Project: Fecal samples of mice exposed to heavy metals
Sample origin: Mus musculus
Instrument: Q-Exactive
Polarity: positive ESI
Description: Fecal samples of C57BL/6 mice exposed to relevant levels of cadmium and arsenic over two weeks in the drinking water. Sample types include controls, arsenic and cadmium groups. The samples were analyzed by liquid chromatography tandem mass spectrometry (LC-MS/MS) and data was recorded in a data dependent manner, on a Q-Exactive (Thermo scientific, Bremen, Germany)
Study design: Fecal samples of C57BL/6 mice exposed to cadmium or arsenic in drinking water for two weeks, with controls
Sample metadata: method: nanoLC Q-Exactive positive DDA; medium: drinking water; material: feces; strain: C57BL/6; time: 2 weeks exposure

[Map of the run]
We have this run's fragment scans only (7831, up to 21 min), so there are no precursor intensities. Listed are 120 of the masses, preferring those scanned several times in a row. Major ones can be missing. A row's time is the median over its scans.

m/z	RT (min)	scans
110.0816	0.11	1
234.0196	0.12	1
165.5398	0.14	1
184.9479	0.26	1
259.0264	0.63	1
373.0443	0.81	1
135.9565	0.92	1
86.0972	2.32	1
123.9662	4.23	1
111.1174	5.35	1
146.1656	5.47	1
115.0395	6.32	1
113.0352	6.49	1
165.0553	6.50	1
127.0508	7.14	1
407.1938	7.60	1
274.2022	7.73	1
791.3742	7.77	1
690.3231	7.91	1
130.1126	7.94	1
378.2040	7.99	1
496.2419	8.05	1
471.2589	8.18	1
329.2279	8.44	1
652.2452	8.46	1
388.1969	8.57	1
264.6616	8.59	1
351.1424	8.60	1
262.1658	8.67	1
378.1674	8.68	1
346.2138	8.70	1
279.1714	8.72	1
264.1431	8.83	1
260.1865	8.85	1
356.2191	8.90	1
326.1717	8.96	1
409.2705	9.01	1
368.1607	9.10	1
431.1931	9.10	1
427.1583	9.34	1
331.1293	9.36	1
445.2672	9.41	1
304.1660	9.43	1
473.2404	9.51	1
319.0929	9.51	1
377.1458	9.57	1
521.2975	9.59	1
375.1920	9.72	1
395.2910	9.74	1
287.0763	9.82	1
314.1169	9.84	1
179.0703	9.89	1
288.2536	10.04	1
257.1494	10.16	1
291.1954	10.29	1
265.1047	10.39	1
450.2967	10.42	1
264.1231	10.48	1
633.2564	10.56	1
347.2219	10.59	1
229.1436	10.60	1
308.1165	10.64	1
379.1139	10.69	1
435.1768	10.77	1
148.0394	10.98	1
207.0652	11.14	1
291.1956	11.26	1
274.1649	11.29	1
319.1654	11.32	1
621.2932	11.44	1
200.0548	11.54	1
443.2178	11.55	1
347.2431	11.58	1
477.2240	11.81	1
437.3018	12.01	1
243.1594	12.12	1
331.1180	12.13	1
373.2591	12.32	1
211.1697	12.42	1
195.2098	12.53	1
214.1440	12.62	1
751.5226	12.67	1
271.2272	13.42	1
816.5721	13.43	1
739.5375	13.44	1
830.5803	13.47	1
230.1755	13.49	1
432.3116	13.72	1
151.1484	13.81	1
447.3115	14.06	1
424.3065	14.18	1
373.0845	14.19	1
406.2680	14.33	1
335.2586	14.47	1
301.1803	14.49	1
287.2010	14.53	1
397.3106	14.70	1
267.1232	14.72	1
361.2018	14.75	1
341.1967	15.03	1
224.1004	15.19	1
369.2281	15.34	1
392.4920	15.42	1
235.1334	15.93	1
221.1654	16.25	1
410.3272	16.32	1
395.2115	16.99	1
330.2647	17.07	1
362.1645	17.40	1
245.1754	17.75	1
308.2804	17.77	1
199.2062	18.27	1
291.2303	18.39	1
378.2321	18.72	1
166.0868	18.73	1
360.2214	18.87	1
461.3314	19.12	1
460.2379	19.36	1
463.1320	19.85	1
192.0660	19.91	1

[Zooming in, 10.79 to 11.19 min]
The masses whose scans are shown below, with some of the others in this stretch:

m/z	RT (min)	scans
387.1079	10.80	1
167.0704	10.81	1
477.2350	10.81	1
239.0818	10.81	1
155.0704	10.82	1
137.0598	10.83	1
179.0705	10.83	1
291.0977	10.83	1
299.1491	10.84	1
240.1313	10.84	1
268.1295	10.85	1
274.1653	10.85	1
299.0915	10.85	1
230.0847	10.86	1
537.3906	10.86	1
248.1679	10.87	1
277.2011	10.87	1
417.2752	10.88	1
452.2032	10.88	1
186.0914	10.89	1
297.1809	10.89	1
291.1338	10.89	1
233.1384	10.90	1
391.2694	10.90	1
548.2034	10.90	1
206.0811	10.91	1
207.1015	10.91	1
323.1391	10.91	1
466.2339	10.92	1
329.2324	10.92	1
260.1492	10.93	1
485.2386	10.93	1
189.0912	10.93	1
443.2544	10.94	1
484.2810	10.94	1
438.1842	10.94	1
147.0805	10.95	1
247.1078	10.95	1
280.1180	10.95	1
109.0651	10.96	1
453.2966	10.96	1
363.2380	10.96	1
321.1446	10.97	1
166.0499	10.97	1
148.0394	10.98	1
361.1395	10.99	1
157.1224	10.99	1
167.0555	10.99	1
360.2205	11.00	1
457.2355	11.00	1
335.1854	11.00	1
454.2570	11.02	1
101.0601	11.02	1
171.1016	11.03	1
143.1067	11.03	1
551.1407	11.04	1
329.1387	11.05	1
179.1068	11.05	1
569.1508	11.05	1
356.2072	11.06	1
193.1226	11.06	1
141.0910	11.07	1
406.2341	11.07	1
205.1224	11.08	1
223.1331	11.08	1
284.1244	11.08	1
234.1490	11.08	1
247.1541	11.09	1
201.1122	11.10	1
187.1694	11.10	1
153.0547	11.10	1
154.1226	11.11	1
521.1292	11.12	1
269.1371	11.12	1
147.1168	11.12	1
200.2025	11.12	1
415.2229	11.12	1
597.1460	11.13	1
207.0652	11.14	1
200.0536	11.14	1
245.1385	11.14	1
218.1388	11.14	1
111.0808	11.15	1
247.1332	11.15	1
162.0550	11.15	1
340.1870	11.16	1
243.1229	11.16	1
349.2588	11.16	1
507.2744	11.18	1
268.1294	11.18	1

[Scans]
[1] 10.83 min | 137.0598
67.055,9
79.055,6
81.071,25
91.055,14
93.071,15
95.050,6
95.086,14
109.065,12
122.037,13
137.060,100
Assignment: Neutral losses: CO to 109.065, C2H2O to 95.050, CO2 to 93.071, CH2O2 to 91.055. Likely formula C8H8O2 ([M+H]+, ion C8H9O2+).

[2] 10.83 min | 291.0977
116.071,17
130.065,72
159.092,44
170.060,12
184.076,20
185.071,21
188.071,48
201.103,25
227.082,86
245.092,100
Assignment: Neutral losses: CH2O2 to 245.092, CH2O2 + H2O to 227.082. [M+H]+ of C14H14N2O5; best candidate, uncertain: Malonyltryptophan, O=C(O)CC(=O)NC(Cc1c[nH]c2ccccc12)C(=O)O.
Ranked candidates for C14H14N2O5 [M+H]+:
  Malonyltryptophan, O=C(O)CC(=O)NC(Cc1c[nH]c2ccccc12)C(=O)O: 67%
  none of these: 33%

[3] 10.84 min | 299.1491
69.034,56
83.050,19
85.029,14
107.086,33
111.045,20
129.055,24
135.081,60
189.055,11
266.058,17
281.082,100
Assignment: Ion formula probably C15H23O6+. A better scan would help confirm this.

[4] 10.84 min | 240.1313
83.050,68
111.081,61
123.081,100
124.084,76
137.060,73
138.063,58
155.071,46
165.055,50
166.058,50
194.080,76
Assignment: Ion formula probably C13H19O4+. What was isolated is the M+1 isotope of that ion.

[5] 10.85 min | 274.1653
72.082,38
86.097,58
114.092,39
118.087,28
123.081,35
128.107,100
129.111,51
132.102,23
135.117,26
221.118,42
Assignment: Neutral losses: C6H10O4 to 128.107. Ion formula probably C13H24NO5+.

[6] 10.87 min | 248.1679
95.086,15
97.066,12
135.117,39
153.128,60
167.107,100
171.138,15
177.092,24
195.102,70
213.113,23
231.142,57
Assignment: Neutral losses: NH3 to 231.142. Ion formula probably C12H26NO2S+. A better scan would help confirm this.

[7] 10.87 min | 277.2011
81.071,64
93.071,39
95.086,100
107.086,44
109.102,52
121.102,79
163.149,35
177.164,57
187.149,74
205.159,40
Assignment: By mass alone: 107.086 C8H11+, 95.086 C7H11+, 93.071 C7H9+, 81.071 C6H9+. Candidate ion formulas, none certain: C14H29O5+ 0.84. If right, neutral C14H28O5, [M+H]+. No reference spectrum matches.

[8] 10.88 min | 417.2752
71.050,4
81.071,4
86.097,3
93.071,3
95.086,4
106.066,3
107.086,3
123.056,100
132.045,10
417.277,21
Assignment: Candidate ion formulas, none certain: C24H37N2O4+ 0.54. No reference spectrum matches.

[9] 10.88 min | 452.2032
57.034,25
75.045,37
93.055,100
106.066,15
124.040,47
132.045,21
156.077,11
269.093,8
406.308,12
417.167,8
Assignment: Likely formula C21H26N2O8 ([M+NH4]+, ion C21H30N3O8+). Likely class: Benzene and substituted derivatives. A better scan would help confirm this.
Ranked candidates for C21H26N2O8 [M+NH4]+:
  O=C(Nc1ccc(Cc2ccc(NC(=O)OCC(O)CO)cc2)cc1)OCC(O)CO (in silico): 17%
  O=C(Nc1ccc(Cc2ccc(NC(=O)OC(CO)CO)cc2)cc1)OC(CO)CO: 5%
  none of these: 78%

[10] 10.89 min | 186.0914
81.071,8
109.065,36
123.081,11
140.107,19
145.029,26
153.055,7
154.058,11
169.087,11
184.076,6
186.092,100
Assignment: Ion formula probably C12H12NO+. This spectrum alone may not be enough to confirm it.

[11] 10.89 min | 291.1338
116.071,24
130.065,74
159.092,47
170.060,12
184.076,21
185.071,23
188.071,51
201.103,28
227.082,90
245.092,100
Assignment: Likely metal adduct ion.

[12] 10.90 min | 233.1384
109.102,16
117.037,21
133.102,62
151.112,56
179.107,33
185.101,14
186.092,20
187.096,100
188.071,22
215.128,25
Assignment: Neutral losses: H2O to 215.128, C2H6O to 187.096, 3 H2O to 179.107. The ion is C11H21O5+.

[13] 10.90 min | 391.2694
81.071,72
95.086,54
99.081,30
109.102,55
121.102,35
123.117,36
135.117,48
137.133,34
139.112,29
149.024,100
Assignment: By mass alone: 135.117 C10H15+, 123.117 C9H15+, 109.102 C8H13+, 95.086 C7H11+, 81.071 C6H9+. Formula: undetermined. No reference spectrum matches.

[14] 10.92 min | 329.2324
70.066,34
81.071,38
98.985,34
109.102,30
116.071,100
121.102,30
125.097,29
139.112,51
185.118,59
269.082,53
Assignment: By mass alone: 121.102 C9H13+, 116.071 C5H10NO2+, 109.102 C8H13+, 81.071 C6H9+, 70.066 C4H8N+. Commonly read as 70.066 (proline immonium), though other structures fit. Formula: undetermined. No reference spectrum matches.

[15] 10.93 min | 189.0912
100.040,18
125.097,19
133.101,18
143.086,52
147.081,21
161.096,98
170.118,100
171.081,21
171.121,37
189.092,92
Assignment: Neutral losses: H2O to 171.081, CO to 161.096, C2H2O to 147.081, CH2O2 to 143.086. By mass alone: 143.086 C11H11+, 133.101 C10H13+. Formula: undetermined. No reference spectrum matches.

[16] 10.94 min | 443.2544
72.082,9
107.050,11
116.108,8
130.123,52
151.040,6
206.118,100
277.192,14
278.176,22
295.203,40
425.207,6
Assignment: Likely formula C25H34N2O5 ([M+H]+, ion C25H35N2O5+).
Ranked candidates for C25H34N2O5 [M+H]+:
  O=C(CCc1ccc(O)cc1)NCCCN(CCCCO)C(=O)CCc1ccc(O)cc1 (in silico): 18%
  none of these: 82%

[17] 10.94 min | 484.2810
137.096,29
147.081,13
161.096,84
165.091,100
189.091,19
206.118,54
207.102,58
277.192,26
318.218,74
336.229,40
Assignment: [M+H]+ of C27H37N3O5; best candidate, uncertain: CC(=O)NCCCCN(CCCNC(=O)CCc1ccc(O)cc1)C(=O)CCc1ccc(O)cc1.
Ranked candidates for C27H37N3O5 [M+H]+:
  CC(=O)NCCCCN(CCCNC(=O)CCc1ccc(O)cc1)C(=O)CCc1ccc(O)cc1: 60%
  none of these: 40%

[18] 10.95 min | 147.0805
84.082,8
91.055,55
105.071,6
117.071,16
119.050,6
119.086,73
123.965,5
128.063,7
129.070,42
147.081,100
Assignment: Neutral losses: H2O to 129.070, CO to 119.086, CH2O to 117.071. By mass alone: 129.070 C10H9+, 119.086 C9H11+, 117.071 C9H9+, 91.055 C7H7+, 84.082 C5H10N+. Commonly read as 91.055 (benzyl or tropylium), though other structures fit. Formula: undetermined. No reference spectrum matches.

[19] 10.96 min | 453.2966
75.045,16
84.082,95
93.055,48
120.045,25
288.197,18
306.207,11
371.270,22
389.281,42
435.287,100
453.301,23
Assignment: Neutral losses: H2O to 435.287, CH2O2 + H2O to 389.281. Likely formula C24H40N2O6 ([M+H]+, ion C24H41N2O6+).

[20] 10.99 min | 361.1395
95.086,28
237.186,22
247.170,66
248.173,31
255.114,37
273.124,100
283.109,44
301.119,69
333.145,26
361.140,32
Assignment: Neutral losses: CO to 333.145, C2H4O2 to 301.119. Ion formula probably C18H21N2O6+.

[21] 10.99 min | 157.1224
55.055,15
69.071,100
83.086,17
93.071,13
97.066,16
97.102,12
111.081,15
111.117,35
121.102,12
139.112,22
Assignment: Likely formula C9H16O2 ([M+H]+, ion C9H17O2+).
Ranked candidates for C9H16O2 [M+H]+:
  Delta-nonalactone, CCCCC1CCCC(=O)O1: 5%
  5-butan-2-yl-3-methyloxolan-2-one, CCC(C)C1CC(C)C(=O)O1: 4%
  3-methyl-6-propyloxan-2-one, CCCC1CCC(C)C(=O)O1: 4%
  7-ethyl-3-methyloxepan-2-one, CCC1CCCC(C)C(=O)O1: 4%
  none of these: 83%

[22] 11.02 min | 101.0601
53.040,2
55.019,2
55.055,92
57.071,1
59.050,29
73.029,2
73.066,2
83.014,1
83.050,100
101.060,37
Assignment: The ion is C5H9O2+. Possibly formed in the source.

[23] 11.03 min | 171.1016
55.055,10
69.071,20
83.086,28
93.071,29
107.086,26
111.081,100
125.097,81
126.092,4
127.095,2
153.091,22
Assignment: Level 3: related to the [M+H]+ ion of 3-phenyllactic acid, O=C(O)C(O)Cc1ccccc1, with +H4 (+4.0313 Da). Formula C9H14O3, [M+H]+. Probably four more hydrogens; the site is not known. The link is tentative.

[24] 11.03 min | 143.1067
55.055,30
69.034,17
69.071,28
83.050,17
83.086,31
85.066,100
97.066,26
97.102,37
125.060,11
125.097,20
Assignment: Likely formula C8H14O2 ([M+H]+, ion C8H15O2+).

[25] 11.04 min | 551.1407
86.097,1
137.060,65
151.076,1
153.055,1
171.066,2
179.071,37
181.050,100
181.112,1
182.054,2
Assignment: The ion is C25H27O14+.

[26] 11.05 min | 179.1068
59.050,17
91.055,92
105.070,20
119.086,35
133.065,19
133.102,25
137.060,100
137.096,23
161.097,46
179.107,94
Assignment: The ion is C11H15O2+.

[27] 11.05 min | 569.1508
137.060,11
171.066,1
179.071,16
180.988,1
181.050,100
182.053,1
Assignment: Ion formula probably C25H29O15+.

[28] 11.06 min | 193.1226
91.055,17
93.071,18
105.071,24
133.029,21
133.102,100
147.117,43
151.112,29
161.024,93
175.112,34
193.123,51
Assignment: The ion is C12H17O2+.
Ranked candidates:
  Jasmonic acid, CCC=CCC1C(=O)CCC1CC(=O)O as [M+H-H2O]+: 49%
  C=C(C)C1C=CC2(C)OC(=O)CC2C1 as [M+H]+: 3%
  none of these: 48%

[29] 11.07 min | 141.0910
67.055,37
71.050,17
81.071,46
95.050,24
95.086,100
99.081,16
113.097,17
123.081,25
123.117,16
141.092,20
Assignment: Likely formula C8H12O2 ([M+H]+, ion C8H13O2+).

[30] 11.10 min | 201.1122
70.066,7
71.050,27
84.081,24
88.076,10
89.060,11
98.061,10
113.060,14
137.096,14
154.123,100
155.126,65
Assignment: Neutral losses: CH2O2 + H2O to 137.096. By mass alone: 89.060 C4H9O2+, 84.081 C5H10N+, 71.050 C4H7O+, 70.066 C4H8N+. Commonly read as 84.081 (lysine or pipecolate immonium), though other structures fit. Formula: undetermined. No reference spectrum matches.

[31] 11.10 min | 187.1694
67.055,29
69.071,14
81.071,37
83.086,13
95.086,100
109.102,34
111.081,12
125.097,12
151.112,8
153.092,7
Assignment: Likely formula C11H22O2 ([M+H]+, ion C11H23O2+).

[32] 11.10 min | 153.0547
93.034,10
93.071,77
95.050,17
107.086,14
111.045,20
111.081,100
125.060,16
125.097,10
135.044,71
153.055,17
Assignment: Neutral losses: H2O to 135.044, CO to 125.060, C2H2O to 111.045. The ion is C8H9O3+.

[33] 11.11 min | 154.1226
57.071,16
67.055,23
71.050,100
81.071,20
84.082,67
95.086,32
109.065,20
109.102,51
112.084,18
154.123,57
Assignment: Neutral losses: CH3NO to 109.102, C2H7N to 109.065. Likely formula C9H15NO ([M+H]+, ion C9H16NO+).

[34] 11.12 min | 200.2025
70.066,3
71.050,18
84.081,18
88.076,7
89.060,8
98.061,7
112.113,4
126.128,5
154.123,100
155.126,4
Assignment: By mass alone: 126.128 C8H16N+, 88.076 C4H10NO+, 84.081 C5H10N+, 71.050 C4H7O+. Commonly read as 84.081 (lysine or pipecolate immonium), though other structures fit. Formula: undetermined. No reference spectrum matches.

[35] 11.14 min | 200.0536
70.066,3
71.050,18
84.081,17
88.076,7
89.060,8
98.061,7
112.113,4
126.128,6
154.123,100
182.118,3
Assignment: By mass alone: 98.061 C5H8NO+, 89.060 C4H9O2+, 88.076 C4H10NO+, 71.050 C4H7O+. Formula: undetermined. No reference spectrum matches.

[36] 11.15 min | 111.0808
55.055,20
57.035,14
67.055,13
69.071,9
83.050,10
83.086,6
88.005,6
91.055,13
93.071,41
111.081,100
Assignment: The ion is C7H11O+.

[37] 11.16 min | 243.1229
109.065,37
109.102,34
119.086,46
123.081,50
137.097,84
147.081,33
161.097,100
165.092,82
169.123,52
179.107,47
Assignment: Likely formula C12H18O5 ([M+H]+, ion C12H19O5+).

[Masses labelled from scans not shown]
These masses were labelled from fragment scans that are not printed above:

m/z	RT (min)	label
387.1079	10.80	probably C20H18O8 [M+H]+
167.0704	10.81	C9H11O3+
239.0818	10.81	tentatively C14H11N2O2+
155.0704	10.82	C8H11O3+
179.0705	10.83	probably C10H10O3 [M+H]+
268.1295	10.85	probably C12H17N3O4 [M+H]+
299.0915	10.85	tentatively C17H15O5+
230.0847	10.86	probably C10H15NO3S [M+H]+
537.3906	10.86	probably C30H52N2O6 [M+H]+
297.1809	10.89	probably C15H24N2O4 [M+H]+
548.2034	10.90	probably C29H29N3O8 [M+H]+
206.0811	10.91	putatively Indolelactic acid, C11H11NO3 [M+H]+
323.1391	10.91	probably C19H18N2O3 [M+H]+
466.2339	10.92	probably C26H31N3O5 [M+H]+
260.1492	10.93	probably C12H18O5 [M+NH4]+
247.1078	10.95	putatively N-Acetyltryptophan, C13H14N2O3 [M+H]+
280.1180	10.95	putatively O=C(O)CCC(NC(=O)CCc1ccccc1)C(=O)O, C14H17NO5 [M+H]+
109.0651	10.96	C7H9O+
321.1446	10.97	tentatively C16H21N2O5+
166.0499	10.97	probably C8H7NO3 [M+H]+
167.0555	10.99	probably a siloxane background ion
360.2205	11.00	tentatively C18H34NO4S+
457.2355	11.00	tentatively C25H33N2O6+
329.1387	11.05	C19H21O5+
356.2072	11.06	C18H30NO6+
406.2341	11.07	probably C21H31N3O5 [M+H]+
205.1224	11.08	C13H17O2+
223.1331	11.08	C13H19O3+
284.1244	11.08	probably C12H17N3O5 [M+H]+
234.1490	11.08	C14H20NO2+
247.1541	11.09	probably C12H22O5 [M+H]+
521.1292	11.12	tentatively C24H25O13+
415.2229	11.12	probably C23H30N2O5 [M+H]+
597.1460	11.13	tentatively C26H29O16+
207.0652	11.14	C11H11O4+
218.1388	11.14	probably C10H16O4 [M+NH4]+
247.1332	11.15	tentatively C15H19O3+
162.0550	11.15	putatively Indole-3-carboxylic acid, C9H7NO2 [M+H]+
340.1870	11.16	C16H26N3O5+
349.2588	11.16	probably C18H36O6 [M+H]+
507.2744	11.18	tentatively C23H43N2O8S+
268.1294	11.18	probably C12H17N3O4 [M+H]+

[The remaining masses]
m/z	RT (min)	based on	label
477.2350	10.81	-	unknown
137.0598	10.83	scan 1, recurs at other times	probably C8H8O2 [M+H]+ (perhaps background, or a peak's tail)
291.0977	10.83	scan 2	tentatively Malonyltryptophan, C14H14N2O5 [M+H]+
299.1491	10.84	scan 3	tentatively C15H23O6+
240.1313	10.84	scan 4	perhaps an isotope peak of C13H19O4+
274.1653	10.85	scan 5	tentatively C13H24NO5+
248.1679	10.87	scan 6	tentatively C12H26NO2S+
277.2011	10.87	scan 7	unknown
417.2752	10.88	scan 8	unknown
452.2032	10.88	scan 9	probably C21H26N2O8 [M+NH4]+
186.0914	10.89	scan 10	tentatively C12H12NO+
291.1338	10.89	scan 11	probably a metal adduct ion
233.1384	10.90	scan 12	C11H21O5+
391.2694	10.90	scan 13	unknown
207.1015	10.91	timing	probably [M+H-2H2O]+ of the molecule that gives 260.1492 (C12H18O5)
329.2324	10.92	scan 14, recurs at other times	unknown (perhaps background, or a peak's tail)
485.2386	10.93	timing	probably [2M+H]+ of the molecule that gives 260.1492 (C12H18O5)
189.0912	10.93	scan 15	unknown
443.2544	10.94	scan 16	probably C25H34N2O5 [M+H]+
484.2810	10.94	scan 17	tentatively CC(=O)NCCCCN(CCCNC(=O)CCc1ccc(O)cc1)C(=O)CCc1ccc(O)cc1, C27H37N3O5 [M+H]+
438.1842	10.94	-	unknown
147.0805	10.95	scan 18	unknown
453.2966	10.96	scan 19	probably C24H40N2O6 [M+H]+
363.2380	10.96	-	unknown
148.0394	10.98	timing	probably [M+H-H2O]+ of the molecule that gives 166.0499 (C8H7NO3)
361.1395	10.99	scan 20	tentatively C18H21N2O6+
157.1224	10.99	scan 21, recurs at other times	probably C9H16O2 [M+H]+ (perhaps background, or a peak's tail)
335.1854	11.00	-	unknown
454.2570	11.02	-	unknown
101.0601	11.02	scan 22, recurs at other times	C5H9O2+ (perhaps background, or a peak's tail)
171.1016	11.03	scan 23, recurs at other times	probably C9H14O3 [M+H]+ (perhaps background, or a peak's tail)
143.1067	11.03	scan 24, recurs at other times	probably C8H14O2 [M+H]+ (perhaps background, or a peak's tail)
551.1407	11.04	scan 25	C25H27O14+
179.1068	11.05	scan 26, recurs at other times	C11H15O2+ (perhaps background, or a peak's tail)
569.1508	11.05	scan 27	tentatively C25H29O15+
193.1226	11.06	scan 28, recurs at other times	C12H17O2+ (perhaps background, or a peak's tail)
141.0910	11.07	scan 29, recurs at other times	probably C8H12O2 [M+H]+ (perhaps background, or a peak's tail)
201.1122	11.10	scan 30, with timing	probably [M+H]+ of the molecule that gives 218.1388 (C10H16O4)
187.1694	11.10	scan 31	probably C11H22O2 [M+H]+
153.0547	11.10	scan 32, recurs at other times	C8H9O3+ (perhaps background, or a peak's tail)
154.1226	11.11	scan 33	probably C9H15NO [M+H]+
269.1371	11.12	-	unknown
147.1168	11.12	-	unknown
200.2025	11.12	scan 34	unknown
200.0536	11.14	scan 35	unknown
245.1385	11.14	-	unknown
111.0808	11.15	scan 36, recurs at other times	C7H11O+ (perhaps background, or a peak's tail)
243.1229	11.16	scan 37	probably C12H18O5 [M+H]+

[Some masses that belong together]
- At 10.93 min, 3 masses probably come from one molecule, C12H18O5: 260.1492 [M+NH4]+, 207.1015 [M+H-2H2O]+ and 485.2386 [2M+H]+.
- At 10.97 min, 2 masses probably come from one molecule, C8H7NO3: 166.0499 [M+H]+ and 148.0394 [M+H-H2O]+.
- At 11.14 min, 2 masses probably come from one molecule, C10H16O4: 218.1388 [M+NH4]+ and 201.1122 [M+H]+.